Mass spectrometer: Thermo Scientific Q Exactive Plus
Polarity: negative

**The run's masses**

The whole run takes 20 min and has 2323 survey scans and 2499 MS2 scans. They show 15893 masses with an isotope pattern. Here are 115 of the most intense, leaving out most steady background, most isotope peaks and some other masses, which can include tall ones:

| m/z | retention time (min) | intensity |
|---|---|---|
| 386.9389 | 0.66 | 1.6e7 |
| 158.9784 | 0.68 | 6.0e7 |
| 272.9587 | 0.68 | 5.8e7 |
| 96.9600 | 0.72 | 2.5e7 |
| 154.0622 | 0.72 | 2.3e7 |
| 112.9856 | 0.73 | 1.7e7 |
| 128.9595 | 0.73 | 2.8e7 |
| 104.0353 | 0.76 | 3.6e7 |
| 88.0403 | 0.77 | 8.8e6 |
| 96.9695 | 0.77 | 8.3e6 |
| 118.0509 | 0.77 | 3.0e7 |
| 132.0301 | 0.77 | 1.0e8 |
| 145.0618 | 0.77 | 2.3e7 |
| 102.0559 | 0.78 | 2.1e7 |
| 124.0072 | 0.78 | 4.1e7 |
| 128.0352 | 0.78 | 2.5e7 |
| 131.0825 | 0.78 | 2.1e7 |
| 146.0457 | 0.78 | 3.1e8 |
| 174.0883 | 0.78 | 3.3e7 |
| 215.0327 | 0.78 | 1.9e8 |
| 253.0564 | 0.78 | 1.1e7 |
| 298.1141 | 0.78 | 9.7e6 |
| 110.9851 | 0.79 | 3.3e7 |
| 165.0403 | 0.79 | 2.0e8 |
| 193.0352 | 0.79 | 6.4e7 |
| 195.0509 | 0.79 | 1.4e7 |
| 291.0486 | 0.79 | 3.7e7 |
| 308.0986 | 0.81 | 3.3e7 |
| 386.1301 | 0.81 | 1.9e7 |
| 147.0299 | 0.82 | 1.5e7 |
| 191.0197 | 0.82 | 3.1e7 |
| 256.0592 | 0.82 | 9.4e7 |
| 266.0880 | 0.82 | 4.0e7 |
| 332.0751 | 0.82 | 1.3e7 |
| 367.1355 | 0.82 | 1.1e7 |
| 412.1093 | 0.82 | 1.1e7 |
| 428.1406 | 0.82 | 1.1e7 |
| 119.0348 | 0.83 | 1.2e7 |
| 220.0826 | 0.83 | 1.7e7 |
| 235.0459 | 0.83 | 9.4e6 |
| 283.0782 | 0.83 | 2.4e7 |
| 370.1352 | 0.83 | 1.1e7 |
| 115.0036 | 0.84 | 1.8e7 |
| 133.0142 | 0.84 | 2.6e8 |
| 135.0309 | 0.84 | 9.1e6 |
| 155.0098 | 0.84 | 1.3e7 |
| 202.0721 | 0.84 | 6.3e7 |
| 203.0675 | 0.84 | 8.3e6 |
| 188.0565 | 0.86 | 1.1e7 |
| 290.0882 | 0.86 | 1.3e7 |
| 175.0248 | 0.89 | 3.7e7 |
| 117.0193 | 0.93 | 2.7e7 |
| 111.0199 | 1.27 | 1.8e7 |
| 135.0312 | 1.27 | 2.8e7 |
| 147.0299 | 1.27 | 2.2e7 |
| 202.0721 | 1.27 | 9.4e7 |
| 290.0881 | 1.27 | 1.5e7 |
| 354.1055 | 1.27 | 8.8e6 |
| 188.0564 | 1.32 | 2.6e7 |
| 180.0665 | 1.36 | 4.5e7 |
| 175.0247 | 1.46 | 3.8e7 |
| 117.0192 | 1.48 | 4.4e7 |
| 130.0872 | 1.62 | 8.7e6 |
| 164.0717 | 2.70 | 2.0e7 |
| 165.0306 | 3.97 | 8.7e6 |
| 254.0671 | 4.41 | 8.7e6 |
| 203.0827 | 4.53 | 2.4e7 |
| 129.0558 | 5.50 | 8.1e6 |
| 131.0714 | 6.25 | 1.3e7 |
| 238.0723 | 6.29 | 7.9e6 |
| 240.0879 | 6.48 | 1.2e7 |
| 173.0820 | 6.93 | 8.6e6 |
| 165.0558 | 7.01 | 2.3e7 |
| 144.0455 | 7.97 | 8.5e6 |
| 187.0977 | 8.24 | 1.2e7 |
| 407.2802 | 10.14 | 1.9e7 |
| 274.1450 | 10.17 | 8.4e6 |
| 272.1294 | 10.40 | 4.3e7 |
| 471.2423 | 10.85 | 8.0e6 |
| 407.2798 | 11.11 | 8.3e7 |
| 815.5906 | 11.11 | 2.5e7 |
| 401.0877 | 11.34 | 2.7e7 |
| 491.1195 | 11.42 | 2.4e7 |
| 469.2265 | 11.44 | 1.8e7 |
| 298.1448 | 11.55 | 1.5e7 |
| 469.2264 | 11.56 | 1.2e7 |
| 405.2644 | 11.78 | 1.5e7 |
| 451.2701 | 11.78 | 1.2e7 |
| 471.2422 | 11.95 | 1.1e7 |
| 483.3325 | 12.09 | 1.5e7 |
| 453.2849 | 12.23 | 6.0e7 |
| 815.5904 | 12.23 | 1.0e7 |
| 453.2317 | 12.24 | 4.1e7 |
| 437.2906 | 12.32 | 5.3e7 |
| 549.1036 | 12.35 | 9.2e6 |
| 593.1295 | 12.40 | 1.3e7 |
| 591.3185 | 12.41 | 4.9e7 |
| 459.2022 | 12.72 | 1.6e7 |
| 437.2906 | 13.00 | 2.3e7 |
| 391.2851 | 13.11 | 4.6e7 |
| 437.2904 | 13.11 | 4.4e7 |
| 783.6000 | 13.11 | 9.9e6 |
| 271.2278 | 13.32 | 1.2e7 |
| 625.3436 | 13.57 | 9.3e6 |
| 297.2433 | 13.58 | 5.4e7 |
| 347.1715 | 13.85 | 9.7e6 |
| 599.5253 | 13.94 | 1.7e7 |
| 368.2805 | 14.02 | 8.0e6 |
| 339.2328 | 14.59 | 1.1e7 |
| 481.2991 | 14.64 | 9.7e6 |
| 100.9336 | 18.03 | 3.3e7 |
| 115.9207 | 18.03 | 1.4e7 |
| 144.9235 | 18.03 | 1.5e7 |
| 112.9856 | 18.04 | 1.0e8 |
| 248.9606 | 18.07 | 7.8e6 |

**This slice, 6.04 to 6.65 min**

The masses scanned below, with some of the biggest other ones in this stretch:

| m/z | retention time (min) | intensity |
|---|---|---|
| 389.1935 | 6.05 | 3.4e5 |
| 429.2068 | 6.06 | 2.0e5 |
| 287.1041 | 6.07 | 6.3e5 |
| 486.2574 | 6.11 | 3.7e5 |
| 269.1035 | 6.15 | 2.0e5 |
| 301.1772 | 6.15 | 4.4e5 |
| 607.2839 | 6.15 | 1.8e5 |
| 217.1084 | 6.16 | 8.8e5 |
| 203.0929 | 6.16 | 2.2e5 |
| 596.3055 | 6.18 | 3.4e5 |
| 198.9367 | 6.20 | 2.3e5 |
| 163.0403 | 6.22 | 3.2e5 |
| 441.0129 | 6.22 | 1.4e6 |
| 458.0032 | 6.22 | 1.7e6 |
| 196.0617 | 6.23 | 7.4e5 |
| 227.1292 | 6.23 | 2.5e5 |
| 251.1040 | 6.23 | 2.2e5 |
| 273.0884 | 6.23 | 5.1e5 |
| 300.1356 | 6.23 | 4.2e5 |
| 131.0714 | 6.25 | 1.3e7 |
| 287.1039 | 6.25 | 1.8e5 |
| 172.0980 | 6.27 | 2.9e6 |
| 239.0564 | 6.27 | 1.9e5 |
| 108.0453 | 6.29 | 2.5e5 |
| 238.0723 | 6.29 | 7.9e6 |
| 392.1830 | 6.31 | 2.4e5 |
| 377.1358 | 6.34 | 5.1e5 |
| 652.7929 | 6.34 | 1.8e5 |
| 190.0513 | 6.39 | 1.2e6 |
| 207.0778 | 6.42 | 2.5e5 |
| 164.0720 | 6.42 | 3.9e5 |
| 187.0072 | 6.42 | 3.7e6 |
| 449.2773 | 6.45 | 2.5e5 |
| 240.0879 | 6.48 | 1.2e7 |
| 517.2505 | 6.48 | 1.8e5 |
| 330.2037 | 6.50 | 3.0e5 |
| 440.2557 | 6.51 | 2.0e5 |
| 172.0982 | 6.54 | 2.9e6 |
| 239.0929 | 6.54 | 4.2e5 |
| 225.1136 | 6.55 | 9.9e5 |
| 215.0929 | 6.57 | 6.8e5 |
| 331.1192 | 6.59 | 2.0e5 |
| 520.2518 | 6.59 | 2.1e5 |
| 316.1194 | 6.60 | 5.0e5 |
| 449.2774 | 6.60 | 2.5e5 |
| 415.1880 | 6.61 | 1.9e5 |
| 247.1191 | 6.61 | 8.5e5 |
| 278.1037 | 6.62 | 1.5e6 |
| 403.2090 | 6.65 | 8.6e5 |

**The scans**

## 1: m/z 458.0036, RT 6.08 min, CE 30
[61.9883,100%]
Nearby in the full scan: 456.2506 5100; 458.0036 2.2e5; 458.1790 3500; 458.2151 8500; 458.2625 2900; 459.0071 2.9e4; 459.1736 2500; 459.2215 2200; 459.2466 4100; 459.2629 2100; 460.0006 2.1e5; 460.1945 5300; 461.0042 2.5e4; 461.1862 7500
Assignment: Candidate ion formulas, none certain: C16H12NO13S- 0.14.

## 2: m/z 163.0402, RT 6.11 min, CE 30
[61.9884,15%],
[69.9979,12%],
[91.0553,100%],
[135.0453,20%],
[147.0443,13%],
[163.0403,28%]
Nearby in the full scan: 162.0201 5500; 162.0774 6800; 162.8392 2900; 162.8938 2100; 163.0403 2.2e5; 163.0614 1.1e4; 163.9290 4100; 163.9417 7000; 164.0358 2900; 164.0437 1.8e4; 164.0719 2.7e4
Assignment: Ion formula C9H7O3-; adduct and structure open. Estimated probability 1.00.
Assigned peaks:
163.0403 = C9H7O3- (precursor)
135.0453 = C8H7O2- (loss of CO)
91.0553 = C7H7- (loss of C2O3)

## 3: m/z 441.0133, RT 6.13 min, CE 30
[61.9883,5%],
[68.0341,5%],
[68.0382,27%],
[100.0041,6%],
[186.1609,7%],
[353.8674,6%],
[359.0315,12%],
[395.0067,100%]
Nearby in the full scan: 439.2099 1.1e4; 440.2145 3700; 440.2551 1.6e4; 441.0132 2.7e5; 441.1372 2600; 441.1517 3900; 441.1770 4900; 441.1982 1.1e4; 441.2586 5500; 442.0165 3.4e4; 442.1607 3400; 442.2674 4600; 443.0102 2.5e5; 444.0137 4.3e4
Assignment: Ion formula C13H20Cl3O10-; adduct and structure open. This scan alone may not settle the call. Estimated probability 0.96.
Assigned peaks:
395.0067 = C12H18Cl3O8- (loss of CH2O2)
359.0315 = C12H17Cl2O8- (loss of CH3ClO2)

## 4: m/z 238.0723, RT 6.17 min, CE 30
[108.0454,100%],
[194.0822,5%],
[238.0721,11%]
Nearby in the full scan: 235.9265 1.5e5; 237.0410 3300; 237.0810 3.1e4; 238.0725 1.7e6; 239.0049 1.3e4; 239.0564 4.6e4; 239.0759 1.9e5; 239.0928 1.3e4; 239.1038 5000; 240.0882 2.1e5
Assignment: Ion formula C11H12NO5-; adduct and structure open. Estimated probability 0.96.
Assigned peaks:
238.0721 = C11H12NO5- (precursor)
194.0822 = C10H12NO3- (loss of CO2)
108.0454 = C6H6NO- (loss of C5H6O4)

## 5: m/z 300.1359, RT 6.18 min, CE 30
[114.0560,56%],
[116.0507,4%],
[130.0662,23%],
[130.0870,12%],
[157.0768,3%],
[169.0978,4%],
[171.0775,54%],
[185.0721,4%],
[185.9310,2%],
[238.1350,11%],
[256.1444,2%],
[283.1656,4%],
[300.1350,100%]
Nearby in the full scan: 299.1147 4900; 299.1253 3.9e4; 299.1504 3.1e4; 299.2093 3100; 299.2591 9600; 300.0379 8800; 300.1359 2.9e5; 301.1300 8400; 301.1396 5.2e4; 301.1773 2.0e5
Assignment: Likely trp-pro, NC(Cc1c[nH]c2ccccc12)C(=O)N1CCCC1C(=O)O or a close isomer (C16H19N3O3, [M-H]-). Estimated probability 0.87.
Assigned peaks:
300.1350 = C16H18N3O3- (precursor)
256.1444 = C15H18N3O- (loss of CO2)
238.1350 = C15H16N3- (loss of CH2O3)
185.0721 = C11H9N2O- (loss of C5H9NO2)
171.0775 = C7H11N2O3- (loss of C9H7N)
169.0978 = C8H13N2O2- (loss of C8H5NO)
157.0768 = C10H9N2- (loss of C6H9NO3)
130.0870 = C6H12NO2- (loss of C10H6N2O)
130.0662 = C9H8N- (loss of C7H10N2O3)
116.0507 = C8H6N- (loss of C8H12N2O3)
114.0560 = C5H8NO2- (loss of C11H10N2O)

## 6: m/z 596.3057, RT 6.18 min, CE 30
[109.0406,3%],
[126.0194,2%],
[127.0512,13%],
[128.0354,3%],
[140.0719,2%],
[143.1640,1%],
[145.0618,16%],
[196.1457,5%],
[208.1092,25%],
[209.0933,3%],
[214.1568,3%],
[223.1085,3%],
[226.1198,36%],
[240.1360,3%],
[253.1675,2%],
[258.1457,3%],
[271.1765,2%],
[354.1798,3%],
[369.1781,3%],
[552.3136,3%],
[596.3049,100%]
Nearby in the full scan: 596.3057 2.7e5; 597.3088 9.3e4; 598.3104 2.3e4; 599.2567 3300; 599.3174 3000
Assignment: Tentative composition C26H42N7O9-. Estimated probability 0.57.
Assigned peaks:
596.3049 = C26H42N7O9- (precursor)
552.3136 = C25H42N7O7- (loss of CO2)
369.1781 = C16H25N4O6-
271.1765 = C12H23N4O3-
258.1457 = C11H20N3O4-
253.1675 = C12H21N4O2-
240.1360 = C11H18N3O3-
226.1198 = C10H16N3O3-
223.1085 = C11H15N2O3-
209.0933 = C10H13N2O3-
208.1092 = C10H14N3O2-
196.1457 = C10H18N3O-
145.0618 = C5H9N2O3-
140.0719 = C7H10NO2-
128.0354 = C5H6NO3-
127.0512 = C5H7N2O2-
126.0194 = C5H4NO3-
109.0406 = C5H5N2O-

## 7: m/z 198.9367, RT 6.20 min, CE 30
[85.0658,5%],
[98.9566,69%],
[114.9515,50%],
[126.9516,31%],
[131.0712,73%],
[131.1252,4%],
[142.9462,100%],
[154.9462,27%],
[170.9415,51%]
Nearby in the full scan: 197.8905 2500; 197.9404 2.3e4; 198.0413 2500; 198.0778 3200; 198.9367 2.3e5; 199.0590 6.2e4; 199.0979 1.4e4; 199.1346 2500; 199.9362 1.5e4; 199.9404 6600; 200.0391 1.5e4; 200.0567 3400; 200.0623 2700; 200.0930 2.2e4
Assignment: Likely inorganic or metal-containing ion. Estimated probability 0.80.

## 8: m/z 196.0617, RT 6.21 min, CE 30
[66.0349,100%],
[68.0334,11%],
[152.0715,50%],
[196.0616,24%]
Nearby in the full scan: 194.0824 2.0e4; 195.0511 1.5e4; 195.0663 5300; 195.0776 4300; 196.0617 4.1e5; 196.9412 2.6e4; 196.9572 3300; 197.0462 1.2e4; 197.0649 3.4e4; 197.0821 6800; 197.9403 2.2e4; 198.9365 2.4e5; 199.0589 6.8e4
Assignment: Likely formula C9H11NO4 ([M-H]-, ion C9H10NO4-). Estimated probability 0.93.
Candidates for C9H11NO4 [M-H]-, with the chance of each:
2-pyrrol-1-ylpentanedioic acid, O=C(O)CCC(C(=O)O)n1cccc1 0.16
something else 0.84
Assigned peaks:
196.0616 = C9H10NO4- (precursor)
152.0715 = C8H10NO2- (loss of CO2)
66.0349 = C4H4N- (loss of C5H6O4)

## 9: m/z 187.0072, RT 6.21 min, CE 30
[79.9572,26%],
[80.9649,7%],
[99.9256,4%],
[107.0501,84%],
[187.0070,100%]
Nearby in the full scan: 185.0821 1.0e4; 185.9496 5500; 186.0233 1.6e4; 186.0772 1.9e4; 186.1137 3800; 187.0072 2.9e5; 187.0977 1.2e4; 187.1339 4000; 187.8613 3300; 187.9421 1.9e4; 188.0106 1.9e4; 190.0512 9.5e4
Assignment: Likely formula C7H8O4S ([M-H]-, ion C7H7O4S-). Estimated probability 0.99.
Candidates for C7H8O4S [M-H]-, with the chance of each:
p-Cresol sulfate, Cc1ccc(OS(=O)(=O)O)cc1 0.31
(3-methylphenyl) hydrogen sulfate, Cc1cccc(OS(=O)(=O)O)c1 0.10
o-cresol sulfate, Cc1ccccc1OS(=O)(=O)O 0.08
something else 0.51
Assigned peaks:
187.0070 = C7H7O4S- (precursor)
107.0501 = C7H7O- (loss of SO3)
80.9649 = HO3S- (loss of C7H6O)

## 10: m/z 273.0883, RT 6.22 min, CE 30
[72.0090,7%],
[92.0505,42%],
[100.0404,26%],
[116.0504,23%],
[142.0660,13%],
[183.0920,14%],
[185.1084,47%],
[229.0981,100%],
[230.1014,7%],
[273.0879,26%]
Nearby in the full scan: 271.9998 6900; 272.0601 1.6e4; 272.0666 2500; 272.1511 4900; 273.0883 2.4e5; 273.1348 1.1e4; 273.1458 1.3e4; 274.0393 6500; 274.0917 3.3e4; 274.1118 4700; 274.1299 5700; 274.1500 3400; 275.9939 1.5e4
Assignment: [M-H]- of C14H14N2O4; a weak lead is CC1(C(=O)O)NC(C(=O)O)Cc2c1[nH]c1ccccc21 or something close to it. Estimated probability 0.51.
Candidates for C14H14N2O4 [M-H]-, with the chance of each:
CC1(C(=O)O)NC(C(=O)O)Cc2c1[nH]c1ccccc21 0.39
something else 0.61
Assigned peaks:
273.0879 = C14H13N2O4- (precursor)
229.0981 = C13H13N2O2- (loss of CO2)
185.1084 = C12H13N2- (loss of C2O4)
183.0920 = C12H11N2- (loss of C2H2O4)
142.0660 = C10H8N- (loss of C4H5NO4)
116.0504 = C8H6N- (loss of C6H7NO4)
100.0404 = C4H6NO2- (loss of C10H7NO2)
92.0505 = C6H6N- (loss of C8H7NO4)
72.0090 = C2H2NO2-

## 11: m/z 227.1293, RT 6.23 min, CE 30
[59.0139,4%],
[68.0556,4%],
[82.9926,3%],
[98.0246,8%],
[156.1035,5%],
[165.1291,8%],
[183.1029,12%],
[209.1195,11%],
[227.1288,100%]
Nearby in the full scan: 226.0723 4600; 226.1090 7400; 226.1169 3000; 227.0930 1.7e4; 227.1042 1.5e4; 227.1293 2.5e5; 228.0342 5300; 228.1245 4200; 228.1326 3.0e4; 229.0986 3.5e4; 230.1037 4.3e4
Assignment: Ion formula C12H19O4-; adduct and structure open. This scan alone may not settle the call.

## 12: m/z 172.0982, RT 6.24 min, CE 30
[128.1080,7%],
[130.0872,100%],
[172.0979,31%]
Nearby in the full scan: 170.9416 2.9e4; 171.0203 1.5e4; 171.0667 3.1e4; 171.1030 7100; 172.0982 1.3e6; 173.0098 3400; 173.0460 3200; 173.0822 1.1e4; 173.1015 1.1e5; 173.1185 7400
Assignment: [M-H]- of C8H15NO3; a weak lead is N-acetyl-l-leucine, CC(=O)NC(CC(C)C)C(=O)O or something close to it. Estimated probability 0.52.
Assigned peaks:
172.0979 = C8H14NO3- (precursor)
130.0872 = C6H12NO2- (loss of C2H2O)
128.1080 = C7H14NO- (loss of CO2)

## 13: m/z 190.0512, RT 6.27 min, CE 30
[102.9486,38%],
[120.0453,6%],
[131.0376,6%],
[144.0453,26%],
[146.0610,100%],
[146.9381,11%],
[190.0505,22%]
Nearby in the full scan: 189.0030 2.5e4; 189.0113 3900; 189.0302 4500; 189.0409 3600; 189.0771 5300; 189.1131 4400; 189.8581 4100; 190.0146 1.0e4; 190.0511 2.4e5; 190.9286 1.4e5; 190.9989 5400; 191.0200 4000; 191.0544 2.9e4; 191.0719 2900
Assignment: Ion formula C10H8NO3-; adduct and structure open. Estimated probability 1.00. Class: Indoles and derivatives.
Assigned peaks:
190.0505 = C10H8NO3- (precursor)
146.0610 = C9H8NO- (loss of CO2)
144.0453 = C9H6NO- (loss of CH2O2)
120.0453 = C7H6NO- (loss of C3H2O2)

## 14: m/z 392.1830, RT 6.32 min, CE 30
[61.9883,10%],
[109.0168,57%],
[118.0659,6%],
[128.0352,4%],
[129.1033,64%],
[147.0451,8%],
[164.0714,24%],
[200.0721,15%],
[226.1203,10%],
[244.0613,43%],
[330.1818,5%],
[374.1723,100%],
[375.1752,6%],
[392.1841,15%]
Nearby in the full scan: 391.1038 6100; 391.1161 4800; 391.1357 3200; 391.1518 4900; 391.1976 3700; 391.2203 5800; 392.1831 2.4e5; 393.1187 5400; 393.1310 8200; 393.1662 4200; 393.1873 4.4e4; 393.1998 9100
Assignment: Ion formula C19H26N3O6-; adduct and structure open. Estimated probability 1.00.
Assigned peaks:
392.1841 = C19H26N3O6- (precursor)
374.1723 = C19H24N3O5- (loss of H2O)
330.1818 = C18H24N3O3- (loss of CH2O3)
244.0613 = C13H10NO4- (loss of C6H16N2O2)
226.1203 = C10H16N3O3- (loss of C9H10O3)
200.0721 = C12H10NO2- (loss of C7H16N2O4)
164.0714 = C9H10NO2-
147.0451 = C9H7O2-
129.1033 = C6H13N2O-
128.0352 = C5H6NO3-
118.0659 = C8H8N-
109.0168 = C5H3NO2-•

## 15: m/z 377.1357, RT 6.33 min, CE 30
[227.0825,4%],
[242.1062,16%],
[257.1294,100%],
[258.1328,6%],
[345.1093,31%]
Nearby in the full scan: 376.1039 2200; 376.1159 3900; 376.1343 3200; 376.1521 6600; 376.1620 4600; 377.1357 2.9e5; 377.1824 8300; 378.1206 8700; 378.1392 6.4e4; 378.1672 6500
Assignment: Tentative composition C18H21N2O7-. Estimated probability 0.66.
Assigned peaks:
345.1093 = C17H17N2O6- (loss of CH4O)
257.1294 = C15H17N2O2- (loss of C3H4O5)
242.1062 = C14H14N2O2-•
227.0825 = C13H11N2O2- (loss of C5H10O5)

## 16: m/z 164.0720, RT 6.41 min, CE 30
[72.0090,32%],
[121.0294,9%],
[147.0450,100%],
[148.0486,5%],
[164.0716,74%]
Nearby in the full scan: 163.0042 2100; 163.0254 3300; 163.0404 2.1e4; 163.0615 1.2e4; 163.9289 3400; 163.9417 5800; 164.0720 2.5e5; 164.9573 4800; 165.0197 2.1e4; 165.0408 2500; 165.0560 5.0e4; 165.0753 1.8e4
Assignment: Ion formula C9H10NO2-; adduct and structure open. Possibly formed in the source. Estimated probability 1.00.
Assigned peaks:
164.0716 = C9H10NO2- (precursor)
147.0450 = C9H7O2- (loss of NH3)
121.0294 = C7H5O2- (loss of C2H5N)
72.0090 = C2H2NO2- (loss of C7H8)

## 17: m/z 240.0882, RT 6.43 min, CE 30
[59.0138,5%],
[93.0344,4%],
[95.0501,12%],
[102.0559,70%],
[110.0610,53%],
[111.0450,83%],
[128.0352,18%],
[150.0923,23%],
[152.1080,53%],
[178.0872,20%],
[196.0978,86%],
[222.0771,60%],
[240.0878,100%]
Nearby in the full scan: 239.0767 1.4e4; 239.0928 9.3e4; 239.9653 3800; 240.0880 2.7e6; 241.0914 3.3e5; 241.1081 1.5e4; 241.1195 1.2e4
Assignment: Likely formula C11H15NO5 ([M-H]-, ion C11H14NO5-). Estimated probability 0.99. Class: Carboxylic acids and derivatives.
Candidates for C11H15NO5 [M-H]-, with the chance of each:
2-[[(2E,4E)-hexa-2,4-dienoyl]amino]pentanedioic acid, CC=CC=CC(=O)NC(CCC(=O)O)C(=O)O 0.37
2-(cyclopent-3-ene-1-carbonylamino)pentanedioic acid, O=C(O)CCC(NC(=O)C1CC=CC1)C(=O)O 0.17
something else 0.46
Assigned peaks:
240.0878 = C11H14NO5- (precursor)
222.0771 = C11H12NO4- (loss of H2O)
196.0978 = C10H14NO3- (loss of CO2)
178.0872 = C10H12NO2- (loss of CH2O3)
152.1080 = C9H14NO- (loss of C2O4)
150.0923 = C9H12NO- (loss of C2H2O4)
128.0352 = C5H6NO3- (loss of C6H8O2)
111.0450 = C6H7O2- (loss of C5H7NO3)
110.0610 = C6H8NO- (loss of C5H6O4)
102.0559 = C4H8NO2- (loss of C7H6O3)
95.0501 = C6H7O- (loss of C5H7NO4)
93.0344 = C6H5O- (loss of C5H9NO4)
59.0138 = C2H3O2- (loss of C9H11NO3)

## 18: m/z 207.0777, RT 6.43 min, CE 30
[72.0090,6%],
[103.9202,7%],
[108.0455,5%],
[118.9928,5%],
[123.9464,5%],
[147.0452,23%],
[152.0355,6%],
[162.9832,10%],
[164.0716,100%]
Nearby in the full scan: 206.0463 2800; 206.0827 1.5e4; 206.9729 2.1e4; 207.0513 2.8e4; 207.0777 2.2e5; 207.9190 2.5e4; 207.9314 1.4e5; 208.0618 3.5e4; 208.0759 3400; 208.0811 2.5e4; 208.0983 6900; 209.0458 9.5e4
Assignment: Tentatively N-carbamoylphenylalanine, NC(=O)NC(Cc1ccccc1)C(=O)O (C10H12N2O3, [M-H]-). Estimated probability 0.67.
Candidates for C10H12N2O3 [M-H]-, with the chance of each:
N-carbamoylphenylalanine, NC(=O)NC(Cc1ccccc1)C(=O)O 0.67
something else 0.33
Assigned peaks:
164.0716 = C9H10NO2- (loss of HNCO)
152.0355 = C7H6NO3- (loss of C3H5N)
147.0452 = C9H7O2- (loss of CH4N2O)
108.0455 = C6H6NO- (loss of C4H5NO2)
72.0090 = C2H2NO2- (loss of C8H9NO)

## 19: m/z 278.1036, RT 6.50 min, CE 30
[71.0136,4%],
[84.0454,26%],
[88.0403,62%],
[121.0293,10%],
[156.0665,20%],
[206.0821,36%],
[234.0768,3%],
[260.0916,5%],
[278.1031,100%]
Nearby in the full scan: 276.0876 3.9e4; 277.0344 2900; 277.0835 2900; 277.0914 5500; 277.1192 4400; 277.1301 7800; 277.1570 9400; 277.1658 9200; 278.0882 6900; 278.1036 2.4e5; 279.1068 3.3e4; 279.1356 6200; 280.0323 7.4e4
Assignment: Likely formula C14H17NO5 ([M-H]-, ion C14H16NO5-). Estimated probability 0.98.
Candidates for C14H17NO5 [M-H]-, with the chance of each:
O=C(O)CCNC(=O)C=CCCc1ccc(O)c(O)c1 (in silico) 0.13
something else 0.87
Assigned peaks:
278.1031 = C14H16NO5- (precursor)
260.0916 = C14H14NO4- (loss of H2O)
234.0768 = C12H12NO4- (loss of C2H4O)
206.0821 = C11H12NO3- (loss of C3H4O2)
156.0665 = C7H10NO3- (loss of C7H6O2)
121.0293 = C7H5O2- (loss of C7H11NO3)
88.0403 = C3H6NO2- (loss of C11H10O3)
84.0454 = C4H6NO- (loss of C10H10O4)
71.0136 = C3H3O2-

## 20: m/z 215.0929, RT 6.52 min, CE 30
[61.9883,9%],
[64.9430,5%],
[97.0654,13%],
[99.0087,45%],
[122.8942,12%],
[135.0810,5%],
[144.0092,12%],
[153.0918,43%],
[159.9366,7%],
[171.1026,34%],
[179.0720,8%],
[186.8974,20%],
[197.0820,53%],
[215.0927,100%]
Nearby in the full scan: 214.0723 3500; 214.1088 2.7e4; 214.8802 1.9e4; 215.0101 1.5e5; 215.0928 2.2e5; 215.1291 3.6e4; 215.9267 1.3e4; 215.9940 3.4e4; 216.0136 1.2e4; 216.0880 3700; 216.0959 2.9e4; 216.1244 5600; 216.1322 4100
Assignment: Ion formula C10H15O5-; adduct and structure open. Estimated probability 1.00. Class: Keto acids and derivatives.
Assigned peaks:
215.0927 = C10H15O5- (precursor)
197.0820 = C10H13O4- (loss of H2O)
179.0720 = C10H11O3- (loss of 2 H2O)
171.1026 = C9H15O3- (loss of CO2)
153.0918 = C9H13O2- (loss of CH2O3)
135.0810 = C9H11O- (loss of CH4O4)
99.0087 = C4H3O3- (loss of C6H12O2)
97.0654 = C6H9O- (loss of C4H6O4)

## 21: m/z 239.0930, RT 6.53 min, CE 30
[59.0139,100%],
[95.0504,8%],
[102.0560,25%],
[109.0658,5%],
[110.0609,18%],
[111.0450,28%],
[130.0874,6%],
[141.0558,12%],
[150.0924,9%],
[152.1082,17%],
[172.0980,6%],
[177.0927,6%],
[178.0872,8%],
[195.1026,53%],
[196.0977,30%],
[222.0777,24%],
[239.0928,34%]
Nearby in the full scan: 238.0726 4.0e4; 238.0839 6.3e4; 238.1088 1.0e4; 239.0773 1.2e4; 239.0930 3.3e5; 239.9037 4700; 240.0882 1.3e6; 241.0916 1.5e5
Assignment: Likely formula C12H16O5 ([M-H]-, ion C12H15O5-). Estimated probability 0.95.
Assigned peaks:
239.0928 = C12H15O5- (precursor)
195.1026 = C11H15O3- (loss of CO2)
177.0927 = C11H13O2- (loss of CH2O3)
141.0558 = C7H9O3- (loss of C5H6O2)
111.0450 = C6H7O2- (loss of C6H8O3)
109.0658 = C7H9O- (loss of C5H6O4)
95.0504 = C6H7O- (loss of C6H8O4)
59.0139 = C2H3O2- (loss of C10H12O3)

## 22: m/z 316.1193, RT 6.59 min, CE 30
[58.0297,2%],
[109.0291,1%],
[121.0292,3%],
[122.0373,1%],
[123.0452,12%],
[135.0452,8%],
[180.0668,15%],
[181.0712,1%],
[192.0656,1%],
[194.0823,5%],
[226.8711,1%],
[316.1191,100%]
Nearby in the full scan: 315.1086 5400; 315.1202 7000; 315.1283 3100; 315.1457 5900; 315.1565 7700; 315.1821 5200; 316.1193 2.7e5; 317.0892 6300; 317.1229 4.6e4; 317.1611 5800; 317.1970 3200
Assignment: Tentative composition C17H18NO5-. Estimated probability 0.86.
Assigned peaks:
316.1191 = C17H18NO5- (precursor)
194.0823 = C10H12NO3- (loss of C7H6O2)
192.0656 = C10H10NO3- (loss of C7H8O2)
180.0668 = C9H10NO3- (loss of C8H8O2)
135.0452 = C8H7O2- (loss of C9H11NO3)
123.0452 = C7H7O2- (loss of C10H11NO3)
121.0292 = C7H5O2- (loss of C10H13NO3)
109.0291 = C6H5O2-
58.0297 = C2H4NO-

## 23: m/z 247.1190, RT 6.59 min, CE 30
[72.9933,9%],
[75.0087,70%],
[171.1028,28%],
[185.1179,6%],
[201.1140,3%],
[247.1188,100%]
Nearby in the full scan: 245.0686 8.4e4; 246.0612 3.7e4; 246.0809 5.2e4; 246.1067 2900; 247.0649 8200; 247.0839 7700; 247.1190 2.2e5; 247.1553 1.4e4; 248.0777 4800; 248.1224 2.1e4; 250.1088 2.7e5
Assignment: Ion formula C11H19O6-; adduct and structure open. Estimated probability 1.00. Class: Hydroxy acids and derivatives.
Assigned peaks:
247.1188 = C11H19O6- (precursor)
201.1140 = C10H17O4- (loss of CH2O2)
185.1179 = C10H17O3- (loss of CH2O3)
171.1028 = C9H15O3- (loss of C2H4O3)
75.0087 = C2H3O3- (loss of C9H16O3)
72.9933 = C2HO3- (loss of C9H18O3)

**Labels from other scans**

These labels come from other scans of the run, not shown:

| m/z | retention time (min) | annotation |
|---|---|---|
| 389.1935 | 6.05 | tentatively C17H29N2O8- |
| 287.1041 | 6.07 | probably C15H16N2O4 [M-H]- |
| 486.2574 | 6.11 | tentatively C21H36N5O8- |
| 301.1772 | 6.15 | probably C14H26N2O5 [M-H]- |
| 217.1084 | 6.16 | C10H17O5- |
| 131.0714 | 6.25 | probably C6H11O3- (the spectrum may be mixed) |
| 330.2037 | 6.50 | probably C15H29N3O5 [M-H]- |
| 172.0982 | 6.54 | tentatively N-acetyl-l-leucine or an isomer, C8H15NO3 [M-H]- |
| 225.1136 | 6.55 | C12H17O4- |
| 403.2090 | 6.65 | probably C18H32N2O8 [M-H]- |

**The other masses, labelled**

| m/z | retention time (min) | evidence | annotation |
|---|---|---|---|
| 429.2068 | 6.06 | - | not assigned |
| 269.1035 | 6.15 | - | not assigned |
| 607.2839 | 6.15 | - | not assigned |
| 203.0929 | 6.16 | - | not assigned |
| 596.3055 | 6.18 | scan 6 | tentatively C26H42N7O9- |
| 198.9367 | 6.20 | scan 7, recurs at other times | probably an inorganic or metal-containing ion (perhaps background, or a peak's tail) |
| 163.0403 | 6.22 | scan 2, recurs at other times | C9H7O3- (perhaps background, or a peak's tail) |
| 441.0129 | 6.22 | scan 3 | probably C13H20Cl3O10- |
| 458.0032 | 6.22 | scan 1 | not assigned |
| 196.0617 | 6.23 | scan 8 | probably C9H11NO4 [M-H]- |
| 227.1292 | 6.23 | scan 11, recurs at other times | probably C12H19O4- (perhaps background, or a peak's tail) |
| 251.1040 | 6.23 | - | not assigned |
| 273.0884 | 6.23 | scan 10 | tentatively CC1(C(=O)O)NC(C(=O)O)Cc2c1[nH]c1ccccc21 or an isomer, C14H14N2O4 [M-H]- |
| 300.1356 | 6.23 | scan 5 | likely trp-pro or an isomer, C16H19N3O3 [M-H]- |
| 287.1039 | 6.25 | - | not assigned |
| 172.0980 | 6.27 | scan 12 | tentatively N-acetyl-l-leucine or an isomer, C8H15NO3 [M-H]- |
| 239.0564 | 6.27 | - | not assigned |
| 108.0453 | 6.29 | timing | probably an in-source fragment of the molecule that gives 238.0723 (C11H12NO5-) |
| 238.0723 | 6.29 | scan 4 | C11H12NO5- |
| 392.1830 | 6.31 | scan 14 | C19H26N3O6- |
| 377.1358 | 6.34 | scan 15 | tentatively C18H21N2O7- |
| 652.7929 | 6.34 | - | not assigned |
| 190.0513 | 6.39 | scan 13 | C10H8NO3- |
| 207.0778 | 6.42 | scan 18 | tentatively N-carbamoylphenylalanine, C10H12N2O3 [M-H]- |
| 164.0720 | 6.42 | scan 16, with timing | C9H10NO2-, probably an in-source fragment of the molecule that gives 207.0778 (tentatively N-carbamoylphenylalanine) |
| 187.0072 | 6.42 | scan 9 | probably C7H8O4S [M-H]- |
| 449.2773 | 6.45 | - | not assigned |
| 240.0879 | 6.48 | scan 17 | probably C11H15NO5 [M-H]- |
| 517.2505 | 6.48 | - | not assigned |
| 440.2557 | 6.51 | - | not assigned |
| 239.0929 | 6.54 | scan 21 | probably C12H16O5 [M-H]- |
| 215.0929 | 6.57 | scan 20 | C10H15O5- |
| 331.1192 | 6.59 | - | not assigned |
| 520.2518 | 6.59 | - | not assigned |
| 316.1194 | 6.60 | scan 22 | tentatively C17H18NO5- |
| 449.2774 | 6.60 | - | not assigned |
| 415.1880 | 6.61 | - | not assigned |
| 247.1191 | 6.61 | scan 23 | C11H19O6- |
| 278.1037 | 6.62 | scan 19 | probably C14H17NO5 [M-H]- |

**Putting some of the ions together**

- At 6.42 min, 2 masses probably come from one molecule, tentatively N-carbamoylphenylalanine (C10H12N2O3): 207.0778 [M-H]- and 164.0720 fragment.